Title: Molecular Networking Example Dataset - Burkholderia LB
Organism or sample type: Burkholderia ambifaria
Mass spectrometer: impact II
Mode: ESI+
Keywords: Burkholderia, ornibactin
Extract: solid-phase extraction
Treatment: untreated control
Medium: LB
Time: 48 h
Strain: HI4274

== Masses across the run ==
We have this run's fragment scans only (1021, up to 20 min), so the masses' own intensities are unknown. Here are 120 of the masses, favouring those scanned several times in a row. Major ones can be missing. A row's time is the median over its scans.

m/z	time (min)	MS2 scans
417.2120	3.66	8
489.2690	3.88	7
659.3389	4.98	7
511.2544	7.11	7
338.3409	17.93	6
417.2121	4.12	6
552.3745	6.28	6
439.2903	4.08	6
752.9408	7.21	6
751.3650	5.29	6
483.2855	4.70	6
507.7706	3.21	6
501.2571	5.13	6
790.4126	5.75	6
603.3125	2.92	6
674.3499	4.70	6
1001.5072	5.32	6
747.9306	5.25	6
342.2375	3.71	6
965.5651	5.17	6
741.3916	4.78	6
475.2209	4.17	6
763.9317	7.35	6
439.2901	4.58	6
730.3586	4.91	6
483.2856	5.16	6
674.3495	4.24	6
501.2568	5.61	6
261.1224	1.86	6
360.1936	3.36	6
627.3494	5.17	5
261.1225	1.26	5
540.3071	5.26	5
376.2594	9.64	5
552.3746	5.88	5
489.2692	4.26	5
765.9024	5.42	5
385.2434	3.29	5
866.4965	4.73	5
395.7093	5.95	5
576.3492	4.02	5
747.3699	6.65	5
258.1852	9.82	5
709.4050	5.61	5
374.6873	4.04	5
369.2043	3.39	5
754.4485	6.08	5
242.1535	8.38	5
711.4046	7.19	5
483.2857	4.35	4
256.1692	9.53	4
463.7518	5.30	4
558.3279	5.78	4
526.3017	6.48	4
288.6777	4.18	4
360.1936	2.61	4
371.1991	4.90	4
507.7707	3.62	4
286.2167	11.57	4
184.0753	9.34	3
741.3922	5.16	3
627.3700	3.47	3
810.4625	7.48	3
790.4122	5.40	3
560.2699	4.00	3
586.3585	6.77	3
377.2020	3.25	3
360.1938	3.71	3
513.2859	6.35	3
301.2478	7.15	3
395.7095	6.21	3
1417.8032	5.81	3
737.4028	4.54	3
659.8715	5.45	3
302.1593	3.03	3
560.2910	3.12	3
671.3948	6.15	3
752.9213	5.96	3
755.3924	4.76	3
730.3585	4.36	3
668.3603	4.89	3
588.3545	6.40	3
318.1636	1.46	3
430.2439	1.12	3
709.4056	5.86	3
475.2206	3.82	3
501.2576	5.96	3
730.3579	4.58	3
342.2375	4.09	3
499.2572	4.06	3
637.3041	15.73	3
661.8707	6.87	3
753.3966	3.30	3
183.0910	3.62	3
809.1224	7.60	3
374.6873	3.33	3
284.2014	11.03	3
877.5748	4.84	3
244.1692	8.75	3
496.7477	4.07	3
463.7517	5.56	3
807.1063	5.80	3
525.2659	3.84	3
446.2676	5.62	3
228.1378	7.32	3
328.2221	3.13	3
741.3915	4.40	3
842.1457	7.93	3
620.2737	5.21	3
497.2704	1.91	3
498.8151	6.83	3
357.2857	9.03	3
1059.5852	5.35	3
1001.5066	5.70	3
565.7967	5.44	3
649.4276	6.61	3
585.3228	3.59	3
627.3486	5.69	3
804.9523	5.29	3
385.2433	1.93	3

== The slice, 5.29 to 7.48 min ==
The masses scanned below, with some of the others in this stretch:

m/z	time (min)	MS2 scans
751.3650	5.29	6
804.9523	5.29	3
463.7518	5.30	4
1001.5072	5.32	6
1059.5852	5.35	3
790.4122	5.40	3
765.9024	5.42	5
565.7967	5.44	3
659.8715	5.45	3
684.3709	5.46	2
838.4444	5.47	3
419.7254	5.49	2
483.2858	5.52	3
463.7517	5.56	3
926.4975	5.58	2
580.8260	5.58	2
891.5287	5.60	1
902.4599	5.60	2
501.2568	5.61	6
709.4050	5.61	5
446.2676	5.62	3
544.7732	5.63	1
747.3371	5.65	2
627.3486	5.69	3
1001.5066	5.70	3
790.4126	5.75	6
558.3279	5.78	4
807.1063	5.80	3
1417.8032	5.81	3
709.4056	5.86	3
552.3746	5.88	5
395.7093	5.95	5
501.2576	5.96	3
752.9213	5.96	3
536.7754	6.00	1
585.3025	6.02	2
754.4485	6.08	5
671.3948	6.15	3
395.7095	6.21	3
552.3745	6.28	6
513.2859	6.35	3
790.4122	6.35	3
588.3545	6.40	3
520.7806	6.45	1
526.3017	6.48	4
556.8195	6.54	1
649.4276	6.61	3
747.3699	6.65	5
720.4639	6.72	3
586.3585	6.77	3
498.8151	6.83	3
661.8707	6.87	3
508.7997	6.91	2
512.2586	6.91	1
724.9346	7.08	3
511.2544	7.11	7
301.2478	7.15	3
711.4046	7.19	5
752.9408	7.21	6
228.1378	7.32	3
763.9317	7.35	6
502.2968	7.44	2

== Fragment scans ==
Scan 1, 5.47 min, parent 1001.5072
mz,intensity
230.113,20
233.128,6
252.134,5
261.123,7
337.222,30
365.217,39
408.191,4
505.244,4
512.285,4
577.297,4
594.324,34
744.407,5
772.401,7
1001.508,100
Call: [M+H]+ of C50H68N10O12; a weak lead is CCC(C)C(NC(=O)C1CCCN1C(=O)CNC(=O)C1CCCN1C(=O)C(Cc1ccccc1)NC(=O)C1CCCN1C(=O)C(N)Cc1ccc(O)cc1)C(=O)N1CCCC1C(=O)NC(CC(N)=O)C(=O)O or something close to it. Class: Carboxylic acids and derivatives.
Chance of each structure for C50H68N10O12 [M+H]+:
  CCC(C)C(NC(=O)C1CCCN1C(=O)CNC(=O)C1CCCN1C(=O)C(Cc1ccccc1)NC(=O)C1CCCN1C(=O)C(N)Cc1ccc(O)cc1)C(=O)N1CCCC1C(=O)NC(CC(N)=O)C(=O)O 0.38
  not listed 0.62
Annotated peaks:
  233.128 C13H17N2O2+
  252.134 C12H18N3O3+
  261.123 C14H17N2O3+
  1001.508 C50H69N10O12+ (precursor)

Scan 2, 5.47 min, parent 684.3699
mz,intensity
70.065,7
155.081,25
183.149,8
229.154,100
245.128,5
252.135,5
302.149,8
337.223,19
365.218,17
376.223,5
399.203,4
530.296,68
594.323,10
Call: Ion C34H50N7O8+, likely [M+H]+ of C34H49N7O8; structure open.
Annotated peaks:
  70.065 C4H8N+
  155.081 C7H11N2O2+
  183.149 C10H19N2O+
  229.154 C11H21N2O3+
  245.128 C14H17N2O2+
  252.135 C12H18N3O3+
  302.149 C16H20N3O3+

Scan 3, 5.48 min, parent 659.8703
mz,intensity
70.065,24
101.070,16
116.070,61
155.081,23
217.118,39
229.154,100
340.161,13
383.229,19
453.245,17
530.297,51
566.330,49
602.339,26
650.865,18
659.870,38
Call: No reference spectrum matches. No formula scored well. Small ions: 116.070 C5H10NO2+, 101.070 C4H9N2O+, 70.065 C4H8N+. Commonly read as 70.065 (proline immonium), though other structures fit.

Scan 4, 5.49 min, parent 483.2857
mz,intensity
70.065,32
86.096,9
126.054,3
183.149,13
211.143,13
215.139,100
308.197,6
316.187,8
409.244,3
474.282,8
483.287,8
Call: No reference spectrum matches. No formula scored well. Small ions: 86.096 C5H12N+, 70.065 C4H8N+. Commonly read as 70.065 (proline immonium), though other structures fit.

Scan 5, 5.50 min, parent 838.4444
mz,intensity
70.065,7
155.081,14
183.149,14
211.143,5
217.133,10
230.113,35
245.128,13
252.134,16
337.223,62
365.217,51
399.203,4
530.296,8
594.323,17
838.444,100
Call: Ion C41H60N9O10+, likely [M+H]+ of C41H59N9O10; structure open.
Chance of each structure for C41H59N9O10 [M+H]+:
  CCC(C)C(NC(=O)C1CCCN1C(=O)CNC(=O)C1CCCN1C(=O)C(Cc1ccccc1)NC(=O)C1CCCN1)C(=O)N1CCCC1C(=O)NC(CC(N)=O)C(=O)O 0.43
  CC(C)CC(NC(=O)C1CCCN1C(=O)CNC(=O)C1CCCN1C(=O)C(Cc1ccccc1)NC(=O)C1CCCN1)C(=O)N1CCCC1C(=O)NC(CC(N)=O)C(=O)O (in silico) 0.03
  not listed 0.54
Annotated peaks:
  70.065 C4H8N+
  155.081 C7H11N2O2+
  183.149 C10H19N2O+
  211.143 C11H19N2O2+
  217.133 C13H17N2O+
  245.128 C14H17N2O2+
  252.134 C12H18N3O3+
  838.444 C41H60N9O10+ (precursor)

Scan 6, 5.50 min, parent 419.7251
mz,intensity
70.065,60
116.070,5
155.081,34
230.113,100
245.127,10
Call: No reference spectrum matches. No formula scored well. Small ions: 116.070 C5H10NO2+, 70.065 C4H8N+. Commonly read as 70.065 (proline immonium), though other structures fit.

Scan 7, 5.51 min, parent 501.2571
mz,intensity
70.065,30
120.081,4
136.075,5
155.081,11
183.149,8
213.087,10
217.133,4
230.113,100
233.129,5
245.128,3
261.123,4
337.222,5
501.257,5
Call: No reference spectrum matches. Tentative formulas, best first: C27H37N2O7+ 0.11. Small ions: 70.065 C4H8N+. Commonly read as 70.065 (proline immonium), though other structures fit.

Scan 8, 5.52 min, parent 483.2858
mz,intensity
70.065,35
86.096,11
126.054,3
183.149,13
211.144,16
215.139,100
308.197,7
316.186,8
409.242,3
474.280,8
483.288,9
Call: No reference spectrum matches. No formula scored well. Small ions: 86.096 C5H12N+, 70.065 C4H8N+. Commonly read as 70.065 (proline immonium), though other structures fit.

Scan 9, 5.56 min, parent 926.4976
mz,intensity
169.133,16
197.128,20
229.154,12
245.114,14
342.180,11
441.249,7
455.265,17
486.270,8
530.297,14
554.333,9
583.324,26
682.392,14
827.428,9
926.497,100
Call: Ion formula probably C45H68N9O12+.
Chance of each structure for C45H67N9O12 [M+H]+:
  CCC(C)C(NC(=O)C(Cc1ccccc1)NC(=O)C1CCCN1C(=O)C1CCCN1C(=O)C(N)C(C)C)C(=O)NC(CCC(N)=O)C(=O)N1CCCC1C(=O)NC(CCC(=O)O)C(=O)O 0.11
  CC(C)CC(NC(=O)C(Cc1ccccc1)NC(=O)C1CCCN1C(=O)C1CCCN1C(=O)C(N)C(C)C)C(=O)NC(CCC(N)=O)C(=O)N1CCCC1C(=O)NC(CCC(=O)O)C(=O)O (in silico) 0.03
  not listed 0.86
Annotated peaks:
  169.133 C9H17N2O+
  197.128 C10H17N2O2+
  229.154 C11H21N2O3+
  342.180 C19H24N3O3+
  827.428 C40H59N8O11+ (C5H9NO lost)
  926.497 C45H68N9O12+ (precursor)

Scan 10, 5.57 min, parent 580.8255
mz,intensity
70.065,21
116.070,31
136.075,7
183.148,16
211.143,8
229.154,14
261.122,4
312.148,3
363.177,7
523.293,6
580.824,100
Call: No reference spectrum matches. No formula scored well. Small ions: 116.070 C5H10NO2+, 70.065 C4H8N+. Commonly read as 70.065 (proline immonium), though other structures fit.

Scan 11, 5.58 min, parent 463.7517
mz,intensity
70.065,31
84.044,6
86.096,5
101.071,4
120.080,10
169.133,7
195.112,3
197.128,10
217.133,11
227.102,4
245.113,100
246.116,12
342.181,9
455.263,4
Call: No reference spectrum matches. No formula scored well. Small ions: 120.080 C8H10N+, 84.044 C4H6NO+, 70.065 C4H8N+. Commonly read as 70.065 (proline immonium), though other structures fit.

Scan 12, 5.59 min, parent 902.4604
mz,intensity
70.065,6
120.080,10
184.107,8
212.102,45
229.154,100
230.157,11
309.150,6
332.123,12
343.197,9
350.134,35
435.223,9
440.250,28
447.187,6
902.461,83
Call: [M+H]+ of C42H63N9O13; a weak lead is CCC(C)C(NC(=O)C1CCCN1C(=O)C(CC(N)=O)NC(=O)C1CCCN1C(=O)C(NC(=O)C(CC(=O)O)NC(=O)C(CO)NC(=O)C(N)Cc1ccccc1)C(C)CC)C(=O)O or something close to it.
Chance of each structure for C42H63N9O13 [M+H]+:
  CCC(C)C(NC(=O)C1CCCN1C(=O)C(CC(N)=O)NC(=O)C1CCCN1C(=O)C(NC(=O)C(CC(=O)O)NC(=O)C(CO)NC(=O)C(N)Cc1ccccc1)C(C)CC)C(=O)O 0.15
  not listed 0.85
Annotated peaks:
  70.065 C4H8N+
  120.080 C8H10N+
  184.107 C8H14N3O2+
  212.102 C9H14N3O3+
  229.154 C11H21N2O3+
  902.461 C42H64N9O13+ (precursor)

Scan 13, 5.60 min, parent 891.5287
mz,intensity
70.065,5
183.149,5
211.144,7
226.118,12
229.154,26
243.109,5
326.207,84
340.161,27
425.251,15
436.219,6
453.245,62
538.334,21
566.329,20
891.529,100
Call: [M+H]+ of C42H70N10O11; a weak lead is CCC(C)C(NC(=O)C(CC(N)=O)NC(=O)C(CCC(N)=O)NC(=O)C1CCCN1C(=O)C(N)CC(C)C)C(=O)N1CCCC1C(=O)N1CCCC1C(=O)NC(CC(C)C)C(=O)O or something close to it.
Chance of each structure for C42H70N10O11 [M+H]+:
  CCC(C)C(NC(=O)C(CC(N)=O)NC(=O)C(CCC(N)=O)NC(=O)C1CCCN1C(=O)C(N)CC(C)C)C(=O)N1CCCC1C(=O)N1CCCC1C(=O)NC(CC(C)C)C(=O)O 0.13
  not listed 0.87
Annotated peaks:
  70.065 C4H8N+
  183.149 C10H19N2O+
  211.144 C11H19N2O2+
  226.118 C10H16N3O3+
  229.154 C11H21N2O3+
  891.529 C42H71N10O11+ (precursor)

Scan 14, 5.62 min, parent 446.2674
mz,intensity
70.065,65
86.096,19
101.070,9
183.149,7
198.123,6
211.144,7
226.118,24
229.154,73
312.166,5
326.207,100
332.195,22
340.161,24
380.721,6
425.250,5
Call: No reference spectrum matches. No formula scored well. Small ions: 101.070 C4H9N2O+, 86.096 C5H12N+, 70.065 C4H8N+. Commonly read as 86.096 (leucine or isoleucine immonium), 70.065 (proline immonium), though other structures fit.

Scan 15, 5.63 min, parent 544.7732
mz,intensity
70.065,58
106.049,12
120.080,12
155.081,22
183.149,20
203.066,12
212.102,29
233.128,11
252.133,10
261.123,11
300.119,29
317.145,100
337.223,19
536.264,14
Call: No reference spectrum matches. No formula scored well. Small ions: 120.080 C8H10N+, 106.049 C3H8NO3+, 70.065 C4H8N+. Commonly read as 70.065 (proline immonium), though other structures fit.

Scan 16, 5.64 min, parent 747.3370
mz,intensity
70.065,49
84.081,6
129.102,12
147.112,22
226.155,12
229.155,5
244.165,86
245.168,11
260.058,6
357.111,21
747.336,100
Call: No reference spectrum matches. No formula scored well. Small ions: 84.081 C5H10N+, 70.065 C4H8N+. Commonly read as 70.065 (proline immonium), though other structures fit.

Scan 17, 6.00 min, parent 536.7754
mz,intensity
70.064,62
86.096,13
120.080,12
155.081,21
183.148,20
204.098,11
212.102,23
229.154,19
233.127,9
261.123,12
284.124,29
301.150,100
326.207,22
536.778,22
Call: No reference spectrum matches. No formula scored well. Small ions: 120.080 C8H10N+, 86.096 C5H12N+, 70.064 C4H8N+. Commonly read as 70.064 (proline immonium), though other structures fit.

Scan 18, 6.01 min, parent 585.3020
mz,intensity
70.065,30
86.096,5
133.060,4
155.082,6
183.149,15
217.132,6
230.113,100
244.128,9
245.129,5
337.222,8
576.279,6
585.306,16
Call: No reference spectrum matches. No formula scored well. Small ions: 86.096 C5H12N+, 70.065 C4H8N+. Commonly read as 70.065 (proline immonium), though other structures fit.

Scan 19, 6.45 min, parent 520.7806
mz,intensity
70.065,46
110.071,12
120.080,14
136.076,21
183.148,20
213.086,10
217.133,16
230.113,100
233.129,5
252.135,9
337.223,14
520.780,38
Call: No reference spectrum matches. No formula scored well. Small ions: 120.080 C8H10N+, 70.065 C4H8N+. Commonly read as 70.065 (proline immonium), though other structures fit.

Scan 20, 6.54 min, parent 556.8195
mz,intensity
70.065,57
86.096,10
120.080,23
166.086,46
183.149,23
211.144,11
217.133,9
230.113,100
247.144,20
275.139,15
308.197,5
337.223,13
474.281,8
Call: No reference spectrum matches. No formula scored well. Small ions: 86.096 C5H12N+, 70.065 C4H8N+. Commonly read as 70.065 (proline immonium), though other structures fit.

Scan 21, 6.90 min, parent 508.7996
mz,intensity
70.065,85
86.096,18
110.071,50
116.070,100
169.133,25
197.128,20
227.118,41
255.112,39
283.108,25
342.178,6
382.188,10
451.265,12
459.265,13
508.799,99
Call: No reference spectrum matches. No formula scored well. Small ions: 116.070 C5H10NO2+, 86.096 C5H12N+, 70.065 C4H8N+. Commonly read as 86.096 (leucine or isoleucine immonium), 70.065 (proline immonium), though other structures fit.

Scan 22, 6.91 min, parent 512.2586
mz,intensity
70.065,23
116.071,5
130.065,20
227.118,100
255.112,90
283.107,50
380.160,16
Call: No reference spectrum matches. No formula scored well. Small ions: 130.065 C9H8N+, 70.065 C4H8N+. Commonly read as 130.065 (indole methylene), 70.065 (proline immonium), though other structures fit.

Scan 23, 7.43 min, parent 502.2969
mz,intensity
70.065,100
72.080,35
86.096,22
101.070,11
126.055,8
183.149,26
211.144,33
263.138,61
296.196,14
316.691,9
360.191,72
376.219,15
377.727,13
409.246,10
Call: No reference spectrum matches. No formula scored well. Small ions: 101.070 C4H9N2O+, 86.096 C5H12N+, 72.080 C4H10N+, 70.065 C4H8N+. Commonly read as 86.096 (leucine or isoleucine immonium), 70.065 (proline immonium), though other structures fit.

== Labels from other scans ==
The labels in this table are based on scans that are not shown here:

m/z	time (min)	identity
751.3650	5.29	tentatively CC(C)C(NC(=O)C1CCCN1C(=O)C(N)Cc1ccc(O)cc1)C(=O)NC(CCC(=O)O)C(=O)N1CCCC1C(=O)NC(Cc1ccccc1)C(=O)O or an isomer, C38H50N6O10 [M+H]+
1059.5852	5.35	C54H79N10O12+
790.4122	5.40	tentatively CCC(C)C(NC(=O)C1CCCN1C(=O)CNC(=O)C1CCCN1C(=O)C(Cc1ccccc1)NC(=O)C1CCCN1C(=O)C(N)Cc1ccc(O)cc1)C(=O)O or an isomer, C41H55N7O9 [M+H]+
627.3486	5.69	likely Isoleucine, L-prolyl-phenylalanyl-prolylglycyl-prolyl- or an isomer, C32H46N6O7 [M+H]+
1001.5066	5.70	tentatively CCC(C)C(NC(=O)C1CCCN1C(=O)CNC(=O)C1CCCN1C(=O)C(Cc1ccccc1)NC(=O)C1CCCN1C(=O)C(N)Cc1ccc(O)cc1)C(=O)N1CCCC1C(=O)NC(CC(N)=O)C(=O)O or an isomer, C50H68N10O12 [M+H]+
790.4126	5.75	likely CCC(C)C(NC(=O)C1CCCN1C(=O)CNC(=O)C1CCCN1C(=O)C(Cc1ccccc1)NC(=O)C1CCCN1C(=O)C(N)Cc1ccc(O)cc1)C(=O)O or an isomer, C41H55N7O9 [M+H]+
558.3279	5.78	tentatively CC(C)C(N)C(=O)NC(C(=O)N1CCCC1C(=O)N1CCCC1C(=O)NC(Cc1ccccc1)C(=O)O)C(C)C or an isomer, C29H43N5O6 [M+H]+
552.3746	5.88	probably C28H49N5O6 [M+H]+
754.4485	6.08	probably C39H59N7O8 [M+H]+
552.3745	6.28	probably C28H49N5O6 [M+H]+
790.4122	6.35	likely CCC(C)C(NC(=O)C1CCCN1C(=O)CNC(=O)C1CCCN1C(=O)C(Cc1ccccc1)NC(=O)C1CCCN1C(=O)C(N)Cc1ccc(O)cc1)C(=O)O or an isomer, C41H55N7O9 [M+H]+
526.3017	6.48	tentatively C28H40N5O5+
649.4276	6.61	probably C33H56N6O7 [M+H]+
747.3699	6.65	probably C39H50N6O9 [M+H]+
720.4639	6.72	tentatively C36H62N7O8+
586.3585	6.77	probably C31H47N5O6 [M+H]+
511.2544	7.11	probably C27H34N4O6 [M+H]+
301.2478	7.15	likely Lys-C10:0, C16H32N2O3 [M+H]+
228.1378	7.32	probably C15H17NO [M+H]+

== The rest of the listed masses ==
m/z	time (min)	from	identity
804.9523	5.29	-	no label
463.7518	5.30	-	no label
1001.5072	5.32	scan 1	tentatively CCC(C)C(NC(=O)C1CCCN1C(=O)CNC(=O)C1CCCN1C(=O)C(Cc1ccccc1)NC(=O)C1CCCN1C(=O)C(N)Cc1ccc(O)cc1)C(=O)N1CCCC1C(=O)NC(CC(N)=O)C(=O)O or an isomer, C50H68N10O12 [M+H]+
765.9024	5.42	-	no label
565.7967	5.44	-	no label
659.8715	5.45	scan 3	no label
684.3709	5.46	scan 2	probably C34H49N7O8 [M+H]+
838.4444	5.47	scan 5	probably C41H59N9O10 [M+H]+
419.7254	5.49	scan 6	no label
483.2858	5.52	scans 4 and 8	no label
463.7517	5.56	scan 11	no label
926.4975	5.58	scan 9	tentatively C45H68N9O12+
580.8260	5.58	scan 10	no label
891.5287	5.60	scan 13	tentatively CCC(C)C(NC(=O)C(CC(N)=O)NC(=O)C(CCC(N)=O)NC(=O)C1CCCN1C(=O)C(N)CC(C)C)C(=O)N1CCCC1C(=O)N1CCCC1C(=O)NC(CC(C)C)C(=O)O or an isomer, C42H70N10O11 [M+H]+
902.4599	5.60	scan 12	tentatively CCC(C)C(NC(=O)C1CCCN1C(=O)C(CC(N)=O)NC(=O)C1CCCN1C(=O)C(NC(=O)C(CC(=O)O)NC(=O)C(CO)NC(=O)C(N)Cc1ccccc1)C(C)CC)C(=O)O or an isomer, C42H63N9O13 [M+H]+
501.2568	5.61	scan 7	no label
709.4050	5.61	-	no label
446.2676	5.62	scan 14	no label
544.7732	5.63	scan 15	no label
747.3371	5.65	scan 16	no label
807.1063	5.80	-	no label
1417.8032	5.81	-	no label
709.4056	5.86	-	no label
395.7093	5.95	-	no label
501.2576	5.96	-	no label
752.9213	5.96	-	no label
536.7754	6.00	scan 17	no label
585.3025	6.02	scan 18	no label
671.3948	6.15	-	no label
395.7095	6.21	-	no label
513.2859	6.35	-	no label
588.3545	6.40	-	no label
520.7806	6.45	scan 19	no label
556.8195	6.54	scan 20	no label
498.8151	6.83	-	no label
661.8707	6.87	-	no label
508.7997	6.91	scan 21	no label
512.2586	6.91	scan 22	no label
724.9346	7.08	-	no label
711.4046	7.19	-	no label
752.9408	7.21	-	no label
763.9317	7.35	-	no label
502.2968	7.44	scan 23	no label